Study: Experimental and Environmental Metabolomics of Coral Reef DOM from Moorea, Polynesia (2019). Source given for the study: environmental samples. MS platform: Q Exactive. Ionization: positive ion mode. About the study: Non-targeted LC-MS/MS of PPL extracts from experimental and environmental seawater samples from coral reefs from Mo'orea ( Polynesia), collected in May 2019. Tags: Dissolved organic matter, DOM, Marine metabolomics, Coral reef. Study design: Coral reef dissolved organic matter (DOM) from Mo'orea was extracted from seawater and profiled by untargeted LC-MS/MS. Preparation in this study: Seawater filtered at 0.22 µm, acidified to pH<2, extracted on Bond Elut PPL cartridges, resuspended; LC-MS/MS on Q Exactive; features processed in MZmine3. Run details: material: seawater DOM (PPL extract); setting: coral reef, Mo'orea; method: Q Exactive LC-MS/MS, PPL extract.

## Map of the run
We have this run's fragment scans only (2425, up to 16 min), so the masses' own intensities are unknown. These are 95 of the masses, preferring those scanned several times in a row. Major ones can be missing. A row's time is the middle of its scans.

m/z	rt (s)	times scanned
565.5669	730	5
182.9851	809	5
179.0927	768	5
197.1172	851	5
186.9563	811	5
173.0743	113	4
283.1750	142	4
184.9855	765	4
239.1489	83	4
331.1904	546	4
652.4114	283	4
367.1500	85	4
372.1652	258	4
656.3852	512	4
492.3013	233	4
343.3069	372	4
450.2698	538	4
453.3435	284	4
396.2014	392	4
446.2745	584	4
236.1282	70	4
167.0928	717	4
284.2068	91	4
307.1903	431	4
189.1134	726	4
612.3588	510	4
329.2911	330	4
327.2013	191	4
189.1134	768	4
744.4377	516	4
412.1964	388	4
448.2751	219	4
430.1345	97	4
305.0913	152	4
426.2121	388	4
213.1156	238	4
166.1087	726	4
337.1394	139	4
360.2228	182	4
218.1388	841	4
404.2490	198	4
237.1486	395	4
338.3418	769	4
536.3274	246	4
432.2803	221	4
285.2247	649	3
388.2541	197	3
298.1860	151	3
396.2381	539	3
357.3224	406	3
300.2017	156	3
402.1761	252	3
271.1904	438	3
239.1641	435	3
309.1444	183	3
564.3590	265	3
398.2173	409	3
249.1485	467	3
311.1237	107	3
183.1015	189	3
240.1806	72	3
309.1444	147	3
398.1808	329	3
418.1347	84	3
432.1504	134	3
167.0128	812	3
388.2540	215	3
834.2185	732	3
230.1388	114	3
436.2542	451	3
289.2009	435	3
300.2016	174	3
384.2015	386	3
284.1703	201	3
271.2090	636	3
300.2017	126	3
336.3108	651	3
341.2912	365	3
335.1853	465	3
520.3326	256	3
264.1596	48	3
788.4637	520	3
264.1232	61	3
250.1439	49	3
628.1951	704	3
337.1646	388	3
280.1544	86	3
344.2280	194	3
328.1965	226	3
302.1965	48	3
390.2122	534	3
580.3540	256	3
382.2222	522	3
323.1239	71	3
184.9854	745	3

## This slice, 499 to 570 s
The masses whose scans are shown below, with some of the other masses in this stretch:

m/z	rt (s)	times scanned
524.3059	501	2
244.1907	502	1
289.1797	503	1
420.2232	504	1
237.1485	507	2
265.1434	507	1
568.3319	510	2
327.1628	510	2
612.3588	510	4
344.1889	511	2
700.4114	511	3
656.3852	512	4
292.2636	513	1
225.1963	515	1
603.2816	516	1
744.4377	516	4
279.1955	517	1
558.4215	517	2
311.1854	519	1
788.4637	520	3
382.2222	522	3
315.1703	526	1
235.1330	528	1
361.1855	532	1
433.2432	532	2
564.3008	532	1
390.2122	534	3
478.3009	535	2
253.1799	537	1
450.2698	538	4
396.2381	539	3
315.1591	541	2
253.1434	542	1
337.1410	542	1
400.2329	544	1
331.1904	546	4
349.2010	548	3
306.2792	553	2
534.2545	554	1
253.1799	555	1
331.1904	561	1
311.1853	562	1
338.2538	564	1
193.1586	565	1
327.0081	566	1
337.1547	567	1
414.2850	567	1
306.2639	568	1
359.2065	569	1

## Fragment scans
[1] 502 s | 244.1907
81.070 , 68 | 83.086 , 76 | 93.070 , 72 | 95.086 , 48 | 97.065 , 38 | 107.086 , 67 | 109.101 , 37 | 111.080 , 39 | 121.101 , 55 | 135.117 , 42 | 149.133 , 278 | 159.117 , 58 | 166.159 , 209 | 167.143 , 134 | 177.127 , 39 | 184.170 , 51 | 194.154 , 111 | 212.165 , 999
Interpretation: Ion C13H26NO3+, likely [M+H]+ of C13H25NO3; structure open. Class: Fatty Acyls.
Annotated peaks:
81.070: C6H9+
83.086: C6H11+
93.070: C7H9+
95.086: C7H11+
107.086: C8H11+
121.101: C9H13+
135.117: C10H15+
149.133: C11H17+
159.117: C12H15+
166.159: C11H20N+
167.143: C11H19O+
184.170: C11H22NO+
194.154: C12H20NO+
212.165: C12H22NO2+

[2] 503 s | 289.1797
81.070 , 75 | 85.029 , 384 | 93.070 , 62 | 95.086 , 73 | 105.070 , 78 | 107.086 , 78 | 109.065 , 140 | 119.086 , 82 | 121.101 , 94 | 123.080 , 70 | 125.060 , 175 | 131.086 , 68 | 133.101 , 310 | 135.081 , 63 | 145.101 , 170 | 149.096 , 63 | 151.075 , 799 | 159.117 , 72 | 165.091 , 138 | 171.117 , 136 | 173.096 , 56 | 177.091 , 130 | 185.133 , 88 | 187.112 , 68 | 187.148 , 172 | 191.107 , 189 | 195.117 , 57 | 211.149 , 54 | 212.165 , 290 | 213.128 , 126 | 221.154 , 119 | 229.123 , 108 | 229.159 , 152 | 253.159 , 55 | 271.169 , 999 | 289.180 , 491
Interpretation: The ion is C18H25O3+.
Annotated peaks:
81.070: C6H9+
85.029: C4H5O2+
93.070: C7H9+
95.086: C7H11+
105.070: C8H9+
107.086: C8H11+
109.065: C7H9O+
119.086: C9H11+
121.101: C9H13+
123.080: C8H11O+
125.060: C7H9O2+
131.086: C10H11+
133.101: C10H13+
135.081: C9H11O+
145.101: C11H13+
149.096: C10H13O+
151.075: C9H11O2+
159.117: C12H15+
165.091: C10H13O2+
171.117: C13H15+
173.096: C12H13O+
177.091: C11H13O2+
185.133: C14H17+
187.112: C13H15O+
187.148: C14H19+
191.107: C12H15O2+
195.117: C15H15+
211.149: C16H19+
213.128: C15H17O+
221.154: C14H21O2+
229.123: C15H17O2+
229.159: C16H21O+
253.159: C18H21O+
271.169: C18H23O2+
289.180: C18H25O3+ (precursor)

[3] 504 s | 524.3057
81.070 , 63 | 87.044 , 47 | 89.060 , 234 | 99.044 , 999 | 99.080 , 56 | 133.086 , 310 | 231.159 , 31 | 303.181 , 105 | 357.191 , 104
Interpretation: Ion C24H46NO11+, likely [M+NH4]+ of C24H42O11; structure open. Class: Organooxygen compounds.
Annotated peaks:
81.070: C6H9+
87.044: C4H7O2+
89.060: C4H9O2+
99.044: C5H7O2+
99.080: C6H11O+
133.086: C6H13O3+
303.181: C15H27O6+

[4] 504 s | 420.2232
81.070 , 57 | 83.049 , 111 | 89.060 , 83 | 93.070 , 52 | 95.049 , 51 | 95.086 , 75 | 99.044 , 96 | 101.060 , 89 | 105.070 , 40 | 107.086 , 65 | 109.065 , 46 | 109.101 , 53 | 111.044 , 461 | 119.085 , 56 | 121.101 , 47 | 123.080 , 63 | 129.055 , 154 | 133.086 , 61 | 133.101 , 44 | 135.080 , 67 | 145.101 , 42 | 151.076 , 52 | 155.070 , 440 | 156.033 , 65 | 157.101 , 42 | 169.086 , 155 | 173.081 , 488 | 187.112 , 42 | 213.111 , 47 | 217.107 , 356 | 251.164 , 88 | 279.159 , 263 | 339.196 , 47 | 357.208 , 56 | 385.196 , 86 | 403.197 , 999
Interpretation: Ion C19H34NO9+, likely [M+NH4]+ of C19H30O9; structure open.
Annotated peaks:
81.070: C6H9+
83.049: C5H7O+
89.060: C4H9O2+
93.070: C7H9+
95.049: C6H7O+
95.086: C7H11+
99.044: C5H7O2+
101.060: C5H9O2+
105.070: C8H9+
107.086: C8H11+
109.065: C7H9O+
109.101: C8H13+
111.044: C6H7O2+
119.085: C9H11+
121.101: C9H13+
123.080: C8H11O+
129.055: C6H9O3+
133.086: C6H13O3+
133.101: C10H13+
135.080: C9H11O+
145.101: C11H13+
151.076: C9H11O2+
155.070: C8H11O3+
157.101: C12H13+
169.086: C9H13O3+
173.081: C8H13O4+
187.112: C13H15O+
217.107: C10H17O5+
251.164: C15H23O3+
279.159: C16H23O4+
403.197: C19H31O9+

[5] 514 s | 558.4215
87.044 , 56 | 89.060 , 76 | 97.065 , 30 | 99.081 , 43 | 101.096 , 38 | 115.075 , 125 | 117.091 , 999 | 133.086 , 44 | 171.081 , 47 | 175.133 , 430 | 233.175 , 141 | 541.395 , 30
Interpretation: [M+NH4]+ of C27H56O10; best candidate, uncertain: PPG (9), CC(O)COC(C)COC(C)COC(C)COC(C)COC(C)COC(C)COC(C)COC(C)CO. Class: Organooxygen compounds.
Annotated peaks:
87.044: C4H7O2+
89.060: C4H9O2+
99.081: C6H11O+
115.075: C6H11O2+
117.091: C6H13O2+
133.086: C6H13O3+
171.081: C12H11O+
175.133: C9H19O3+
233.175: C12H25O4+
Ranked candidates for C27H56O10 [M+NH4]+:
PPG (9), CC(O)COC(C)COC(C)COC(C)COC(C)COC(C)COC(C)COC(C)COC(C)CO 0.65
something else 0.35

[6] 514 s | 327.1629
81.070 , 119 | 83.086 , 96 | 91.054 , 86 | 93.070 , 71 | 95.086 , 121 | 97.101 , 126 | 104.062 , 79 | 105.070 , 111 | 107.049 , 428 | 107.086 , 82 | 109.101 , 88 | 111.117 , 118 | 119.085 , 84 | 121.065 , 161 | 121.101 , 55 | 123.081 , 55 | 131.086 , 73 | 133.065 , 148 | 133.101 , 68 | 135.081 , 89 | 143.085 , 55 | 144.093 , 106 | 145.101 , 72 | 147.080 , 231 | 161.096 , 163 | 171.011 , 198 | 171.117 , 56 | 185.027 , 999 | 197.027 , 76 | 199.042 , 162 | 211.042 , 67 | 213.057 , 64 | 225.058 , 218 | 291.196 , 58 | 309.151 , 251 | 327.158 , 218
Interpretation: Ion formula probably C17H27O4S+.
Annotated peaks:
81.070: C6H9+
83.086: C6H11+
91.054: C7H7+
93.070: C7H9+
95.086: C7H11+
97.101: C7H13+
105.070: C8H9+
107.049: C7H7O+
107.086: C8H11+
109.101: C8H13+
111.117: C8H15+
119.085: C9H11+
121.065: C8H9O+
121.101: C9H13+
123.081: C8H11O+
131.086: C10H11+
133.065: C9H9O+
133.101: C10H13+
135.081: C9H11O+
143.085: C11H11+
144.093: C11H12+•
145.101: C11H13+
147.080: C10H11O+
161.096: C11H13O+
171.011: C7H7O3S+
171.117: C13H15+
185.027: C8H9O3S+
197.027: C9H9O3S+
199.042: C9H11O3S+
211.042: C10H11O3S+
213.057: C10H13O3S+
225.058: C11H13O3S+
309.151: C17H25O3S+

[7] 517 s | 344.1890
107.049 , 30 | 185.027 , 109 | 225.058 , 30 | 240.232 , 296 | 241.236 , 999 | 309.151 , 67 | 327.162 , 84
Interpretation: The ion is C17H30NO4S+. A better scan would help confirm this. Much of the strong signal is not assigned to this ion.

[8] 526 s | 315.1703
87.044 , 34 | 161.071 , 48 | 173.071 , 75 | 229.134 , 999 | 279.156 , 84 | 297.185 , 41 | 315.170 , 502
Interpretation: Ion C18H23N2O3+, likely [M+H]+ of C18H22N2O3; structure open.
Annotated peaks:
161.071: C9H9N2O+
173.071: C10H9N2O+
229.134: C14H17N2O+
315.170: C18H23N2O3+ (precursor)

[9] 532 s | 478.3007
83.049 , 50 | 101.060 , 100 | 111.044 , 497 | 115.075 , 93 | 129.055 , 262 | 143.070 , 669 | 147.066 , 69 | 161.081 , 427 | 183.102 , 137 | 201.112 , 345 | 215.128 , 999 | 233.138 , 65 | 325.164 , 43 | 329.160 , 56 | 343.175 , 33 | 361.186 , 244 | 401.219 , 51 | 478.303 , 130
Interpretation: Ion C23H44NO9+, likely [M+NH4]+ of C23H40O9; structure open.
Annotated peaks:
83.049: C5H7O+
101.060: C5H9O2+
111.044: C6H7O2+
115.075: C6H11O2+
129.055: C6H9O3+
143.070: C7H11O3+
147.066: C6H11O4+
161.081: C7H13O4+
183.102: C10H15O3+
201.112: C10H17O4+
215.128: C11H19O4+
233.138: C11H21O5+
361.186: C17H29O8+
478.303: C23H44NO9+ (precursor)

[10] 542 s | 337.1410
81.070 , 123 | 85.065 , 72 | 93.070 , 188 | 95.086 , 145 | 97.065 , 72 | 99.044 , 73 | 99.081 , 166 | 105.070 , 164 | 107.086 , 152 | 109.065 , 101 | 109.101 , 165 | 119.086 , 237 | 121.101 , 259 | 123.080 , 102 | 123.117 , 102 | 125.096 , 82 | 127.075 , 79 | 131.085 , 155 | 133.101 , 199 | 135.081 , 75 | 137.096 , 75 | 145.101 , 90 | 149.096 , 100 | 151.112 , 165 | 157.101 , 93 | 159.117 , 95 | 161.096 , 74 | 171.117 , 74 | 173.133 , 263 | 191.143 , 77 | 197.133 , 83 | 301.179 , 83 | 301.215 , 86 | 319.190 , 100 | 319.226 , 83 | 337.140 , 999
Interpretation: Ion C19H22NaO4+, likely [M+Na]+ of C19H22O4; structure open. Another ion of the same compound would help confirm this.
Annotated peaks:
81.070: C6H9+
85.065: C5H9O+
93.070: C7H9+
95.086: C7H11+
97.065: C6H9O+
99.044: C5H7O2+
99.081: C6H11O+
105.070: C8H9+
107.086: C8H11+
109.065: C7H9O+
109.101: C8H13+
119.086: C9H11+
121.101: C9H13+
123.080: C8H11O+
123.117: C9H15+
125.096: C8H13O+
127.075: C7H11O2+
131.085: C10H11+
133.101: C10H13+
135.081: C9H11O+
137.096: C9H13O+
145.101: C11H13+
149.096: C10H13O+
151.112: C10H15O+
157.101: C12H13+
159.117: C12H15+
161.096: C11H13O+
171.117: C13H15+
173.133: C13H17+
191.143: C13H19O+
197.133: C15H17+
337.140: C19H22NaO4+ (precursor)

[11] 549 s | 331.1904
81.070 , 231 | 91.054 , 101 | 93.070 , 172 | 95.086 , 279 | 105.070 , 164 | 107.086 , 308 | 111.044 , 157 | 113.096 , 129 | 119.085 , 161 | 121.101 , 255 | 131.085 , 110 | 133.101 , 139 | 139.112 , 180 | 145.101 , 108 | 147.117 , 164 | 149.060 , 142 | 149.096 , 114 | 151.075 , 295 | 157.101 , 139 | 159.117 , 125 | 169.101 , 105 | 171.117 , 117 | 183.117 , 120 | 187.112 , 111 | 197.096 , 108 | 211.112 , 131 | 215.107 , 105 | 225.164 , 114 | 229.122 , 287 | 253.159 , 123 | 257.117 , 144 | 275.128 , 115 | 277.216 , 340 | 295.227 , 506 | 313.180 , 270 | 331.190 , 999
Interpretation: The ion is C20H27O4+.
Annotated peaks:
81.070: C6H9+
91.054: C7H7+
93.070: C7H9+
95.086: C7H11+
105.070: C8H9+
107.086: C8H11+
111.044: C6H7O2+
113.096: C7H13O+
119.085: C9H11+
121.101: C9H13+
131.085: C10H11+
133.101: C10H13+
139.112: C9H15O+
145.101: C11H13+
147.117: C11H15+
149.060: C9H9O2+
149.096: C10H13O+
151.075: C9H11O2+
157.101: C12H13+
159.117: C12H15+
169.101: C13H13+
171.117: C13H15+
183.117: C14H15+
187.112: C13H15O+
197.096: C14H13O+
211.112: C15H15O+
215.107: C14H15O2+
225.164: C17H21+
229.122: C15H17O2+
253.159: C18H21O+
257.117: C16H17O3+
275.128: C16H19O4+
313.180: C20H25O3+
331.190: C20H27O4+ (precursor)

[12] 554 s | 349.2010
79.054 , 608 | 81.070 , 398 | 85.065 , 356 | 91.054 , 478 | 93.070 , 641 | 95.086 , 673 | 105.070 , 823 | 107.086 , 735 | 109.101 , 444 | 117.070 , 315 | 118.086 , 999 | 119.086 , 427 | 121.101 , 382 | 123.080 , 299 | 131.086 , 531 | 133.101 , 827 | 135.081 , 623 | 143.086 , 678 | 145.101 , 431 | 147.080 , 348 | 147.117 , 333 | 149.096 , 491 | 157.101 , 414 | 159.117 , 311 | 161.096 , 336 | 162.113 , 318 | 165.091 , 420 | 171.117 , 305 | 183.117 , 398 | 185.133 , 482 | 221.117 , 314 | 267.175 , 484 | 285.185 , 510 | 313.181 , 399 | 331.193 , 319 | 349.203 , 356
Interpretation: Ion C20H29O5+, likely [M+H]+ of C20H28O5; structure open.
Annotated peaks:
79.054: C6H7+
81.070: C6H9+
85.065: C5H9O+
91.054: C7H7+
93.070: C7H9+
95.086: C7H11+
105.070: C8H9+
107.086: C8H11+
109.101: C8H13+
117.070: C9H9+
119.086: C9H11+
121.101: C9H13+
123.080: C8H11O+
131.086: C10H11+
133.101: C10H13+
135.081: C9H11O+
143.086: C11H11+
145.101: C11H13+
147.080: C10H11O+
147.117: C11H15+
149.096: C10H13O+
157.101: C12H13+
159.117: C12H15+
161.096: C11H13O+
165.091: C10H13O2+
171.117: C13H15+
183.117: C14H15+
185.133: C14H17+
221.117: C13H17O3+
267.175: C19H23O+
285.185: C19H25O2+
313.181: C20H25O3+
349.203: C20H29O5+ (precursor)

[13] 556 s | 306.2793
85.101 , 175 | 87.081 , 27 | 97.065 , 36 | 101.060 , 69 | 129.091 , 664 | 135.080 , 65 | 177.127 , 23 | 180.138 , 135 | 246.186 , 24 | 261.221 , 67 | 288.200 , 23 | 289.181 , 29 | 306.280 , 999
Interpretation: Ion formula probably C20H36NO+.

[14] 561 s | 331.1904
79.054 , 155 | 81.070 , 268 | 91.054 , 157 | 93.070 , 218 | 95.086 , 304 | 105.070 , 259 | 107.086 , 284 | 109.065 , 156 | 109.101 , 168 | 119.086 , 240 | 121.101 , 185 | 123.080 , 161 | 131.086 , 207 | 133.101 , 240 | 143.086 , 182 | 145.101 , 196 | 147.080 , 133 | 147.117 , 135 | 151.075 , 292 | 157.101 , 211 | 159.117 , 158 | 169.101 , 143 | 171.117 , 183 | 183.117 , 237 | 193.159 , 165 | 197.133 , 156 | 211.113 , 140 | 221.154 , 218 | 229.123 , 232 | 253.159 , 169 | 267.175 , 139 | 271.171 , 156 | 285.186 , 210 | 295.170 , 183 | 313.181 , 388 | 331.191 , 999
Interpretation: The ion is C20H27O4+.
Annotated peaks:
79.054: C6H7+
81.070: C6H9+
91.054: C7H7+
93.070: C7H9+
95.086: C7H11+
105.070: C8H9+
107.086: C8H11+
109.065: C7H9O+
109.101: C8H13+
119.086: C9H11+
121.101: C9H13+
123.080: C8H11O+
131.086: C10H11+
133.101: C10H13+
143.086: C11H11+
145.101: C11H13+
147.080: C10H11O+
147.117: C11H15+
151.075: C9H11O2+
157.101: C12H13+
159.117: C12H15+
169.101: C13H13+
171.117: C13H15+
183.117: C14H15+
193.159: C13H21O+
197.133: C15H17+
211.113: C15H15O+
221.154: C14H21O2+
229.123: C15H17O2+
253.159: C18H21O+
285.186: C19H25O2+
295.170: C20H23O2+
331.191: C20H27O4+ (precursor)

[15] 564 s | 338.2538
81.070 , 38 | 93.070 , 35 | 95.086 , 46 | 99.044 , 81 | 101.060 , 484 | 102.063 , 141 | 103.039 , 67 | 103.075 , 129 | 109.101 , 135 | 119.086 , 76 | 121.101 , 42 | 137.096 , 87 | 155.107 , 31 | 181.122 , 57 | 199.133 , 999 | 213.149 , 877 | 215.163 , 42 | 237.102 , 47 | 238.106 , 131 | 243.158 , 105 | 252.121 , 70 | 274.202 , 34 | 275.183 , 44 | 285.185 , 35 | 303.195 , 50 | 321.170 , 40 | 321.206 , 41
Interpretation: Ion C16H36NO6+, likely [M+NH4]+ of C16H32O6; structure open. Much of the strong signal is not assigned to this ion.

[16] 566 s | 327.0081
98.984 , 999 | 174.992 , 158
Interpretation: Ion formula probably C9H19Cl3O4P+.
Ranked candidates for C9H18Cl3O4P [M+H]+:
Tris(2-chloropropyl) phosphate, CC(Cl)COP(=O)(OCC(C)Cl)OCC(C)Cl 0.39
Tris(1-chloro-2-propyl)phosphate, CC(CCl)OP(=O)(OC(C)CCl)OC(C)CCl 0.17
bis(1-chloropropan-2-yl) 2-chloropropyl phosphate, CC(Cl)COP(=O)(OC(C)CCl)OC(C)CCl 0.06
1-chloropropan-2-yl bis(2-chloropropyl) phosphate, CC(Cl)COP(=O)(OCC(C)Cl)OC(C)CCl 0.04
Tris(3-chloropropyl) phosphate, O=P(OCCCCl)(OCCCCl)OCCCCl 0.04
something else 0.30

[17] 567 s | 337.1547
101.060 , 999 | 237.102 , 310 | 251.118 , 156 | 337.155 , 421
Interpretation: Ion C20H21N2O3+, likely [M+H]+ of C20H20N2O3; structure open.
Annotated peaks:
101.060: C5H9O2+
237.102: C15H13N2O+
251.118: C16H15N2O+
337.155: C20H21N2O3+ (precursor)

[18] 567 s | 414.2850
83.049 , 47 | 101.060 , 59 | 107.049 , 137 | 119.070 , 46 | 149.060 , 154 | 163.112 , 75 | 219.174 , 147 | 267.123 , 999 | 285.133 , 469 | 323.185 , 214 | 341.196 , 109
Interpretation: The ion is C22H40NO6+. Much of the strong signal is not assigned to this ion.

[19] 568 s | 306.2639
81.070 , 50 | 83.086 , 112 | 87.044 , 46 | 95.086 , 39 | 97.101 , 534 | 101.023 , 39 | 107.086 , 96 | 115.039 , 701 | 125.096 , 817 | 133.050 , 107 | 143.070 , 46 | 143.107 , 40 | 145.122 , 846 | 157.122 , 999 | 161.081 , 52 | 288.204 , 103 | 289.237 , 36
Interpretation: Ion formula probably C16H36NO4+.
Annotated peaks:
81.070: C6H9+
83.086: C6H11+
87.044: C4H7O2+
97.101: C7H13+
107.086: C8H11+
115.039: C5H7O3+
125.096: C8H13O+
133.050: C5H9O4+
143.070: C7H11O3+
145.122: C8H17O2+
157.122: C9H17O2+
161.081: C7H13O4+

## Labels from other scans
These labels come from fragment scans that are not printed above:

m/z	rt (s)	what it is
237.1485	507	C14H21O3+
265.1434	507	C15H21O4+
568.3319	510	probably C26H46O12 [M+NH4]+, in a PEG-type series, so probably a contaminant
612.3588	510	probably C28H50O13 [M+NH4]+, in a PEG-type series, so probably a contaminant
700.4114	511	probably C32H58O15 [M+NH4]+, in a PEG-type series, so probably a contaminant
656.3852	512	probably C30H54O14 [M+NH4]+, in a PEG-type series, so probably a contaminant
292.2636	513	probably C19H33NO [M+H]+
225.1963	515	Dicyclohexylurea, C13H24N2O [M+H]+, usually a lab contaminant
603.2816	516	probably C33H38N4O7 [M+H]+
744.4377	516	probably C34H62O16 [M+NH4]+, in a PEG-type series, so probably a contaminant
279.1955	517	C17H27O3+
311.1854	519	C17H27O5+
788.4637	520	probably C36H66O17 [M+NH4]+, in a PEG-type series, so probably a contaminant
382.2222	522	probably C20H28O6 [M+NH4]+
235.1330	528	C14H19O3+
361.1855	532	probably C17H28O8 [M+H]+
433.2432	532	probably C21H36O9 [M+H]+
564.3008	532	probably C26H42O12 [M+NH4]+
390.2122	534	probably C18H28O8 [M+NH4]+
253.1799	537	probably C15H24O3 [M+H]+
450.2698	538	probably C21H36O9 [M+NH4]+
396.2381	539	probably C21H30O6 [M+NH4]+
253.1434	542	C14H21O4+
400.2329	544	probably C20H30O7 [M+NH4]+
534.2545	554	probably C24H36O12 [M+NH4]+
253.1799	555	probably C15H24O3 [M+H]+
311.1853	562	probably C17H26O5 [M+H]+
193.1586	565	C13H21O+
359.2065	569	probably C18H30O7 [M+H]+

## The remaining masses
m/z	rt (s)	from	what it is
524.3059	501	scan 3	probably C24H42O11 [M+NH4]+, in a PEG-type series, so probably a contaminant
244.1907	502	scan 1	probably C13H25NO3 [M+H]+
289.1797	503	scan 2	C18H25O3+
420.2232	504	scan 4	probably C19H30O9 [M+NH4]+
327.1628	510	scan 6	tentatively C17H27O4S+
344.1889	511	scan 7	probably C17H30NO4S+ (the spectrum may be mixed)
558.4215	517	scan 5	tentatively PPG (9), C27H56O10 [M+NH4]+, usually a lab contaminant
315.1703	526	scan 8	probably C18H22N2O3 [M+H]+
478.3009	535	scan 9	probably C23H40O9 [M+NH4]+
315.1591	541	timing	probably [M+H]+ of the molecule that gives 337.1410 (C19H22O4)
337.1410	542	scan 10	probably C19H22O4 [M+Na]+
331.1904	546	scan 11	C20H27O4+
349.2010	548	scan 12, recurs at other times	probably C20H28O5 [M+H]+ (perhaps background, or a peak's tail)
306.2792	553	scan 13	tentatively C20H36NO+
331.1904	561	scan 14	C20H27O4+
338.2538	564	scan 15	probably C16H32O6 [M+NH4]+ (the spectrum may be mixed)
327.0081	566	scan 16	tentatively C9H19Cl3O4P+
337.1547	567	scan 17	probably C20H20N2O3 [M+H]+
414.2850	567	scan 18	probably C22H40NO6+ (the spectrum may be mixed)
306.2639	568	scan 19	tentatively C16H36NO4+

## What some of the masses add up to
- At 542 s, 2 masses probably come from one molecule, C19H22O4: 337.1410 [M+Na]+ and 315.1591 [M+H]+.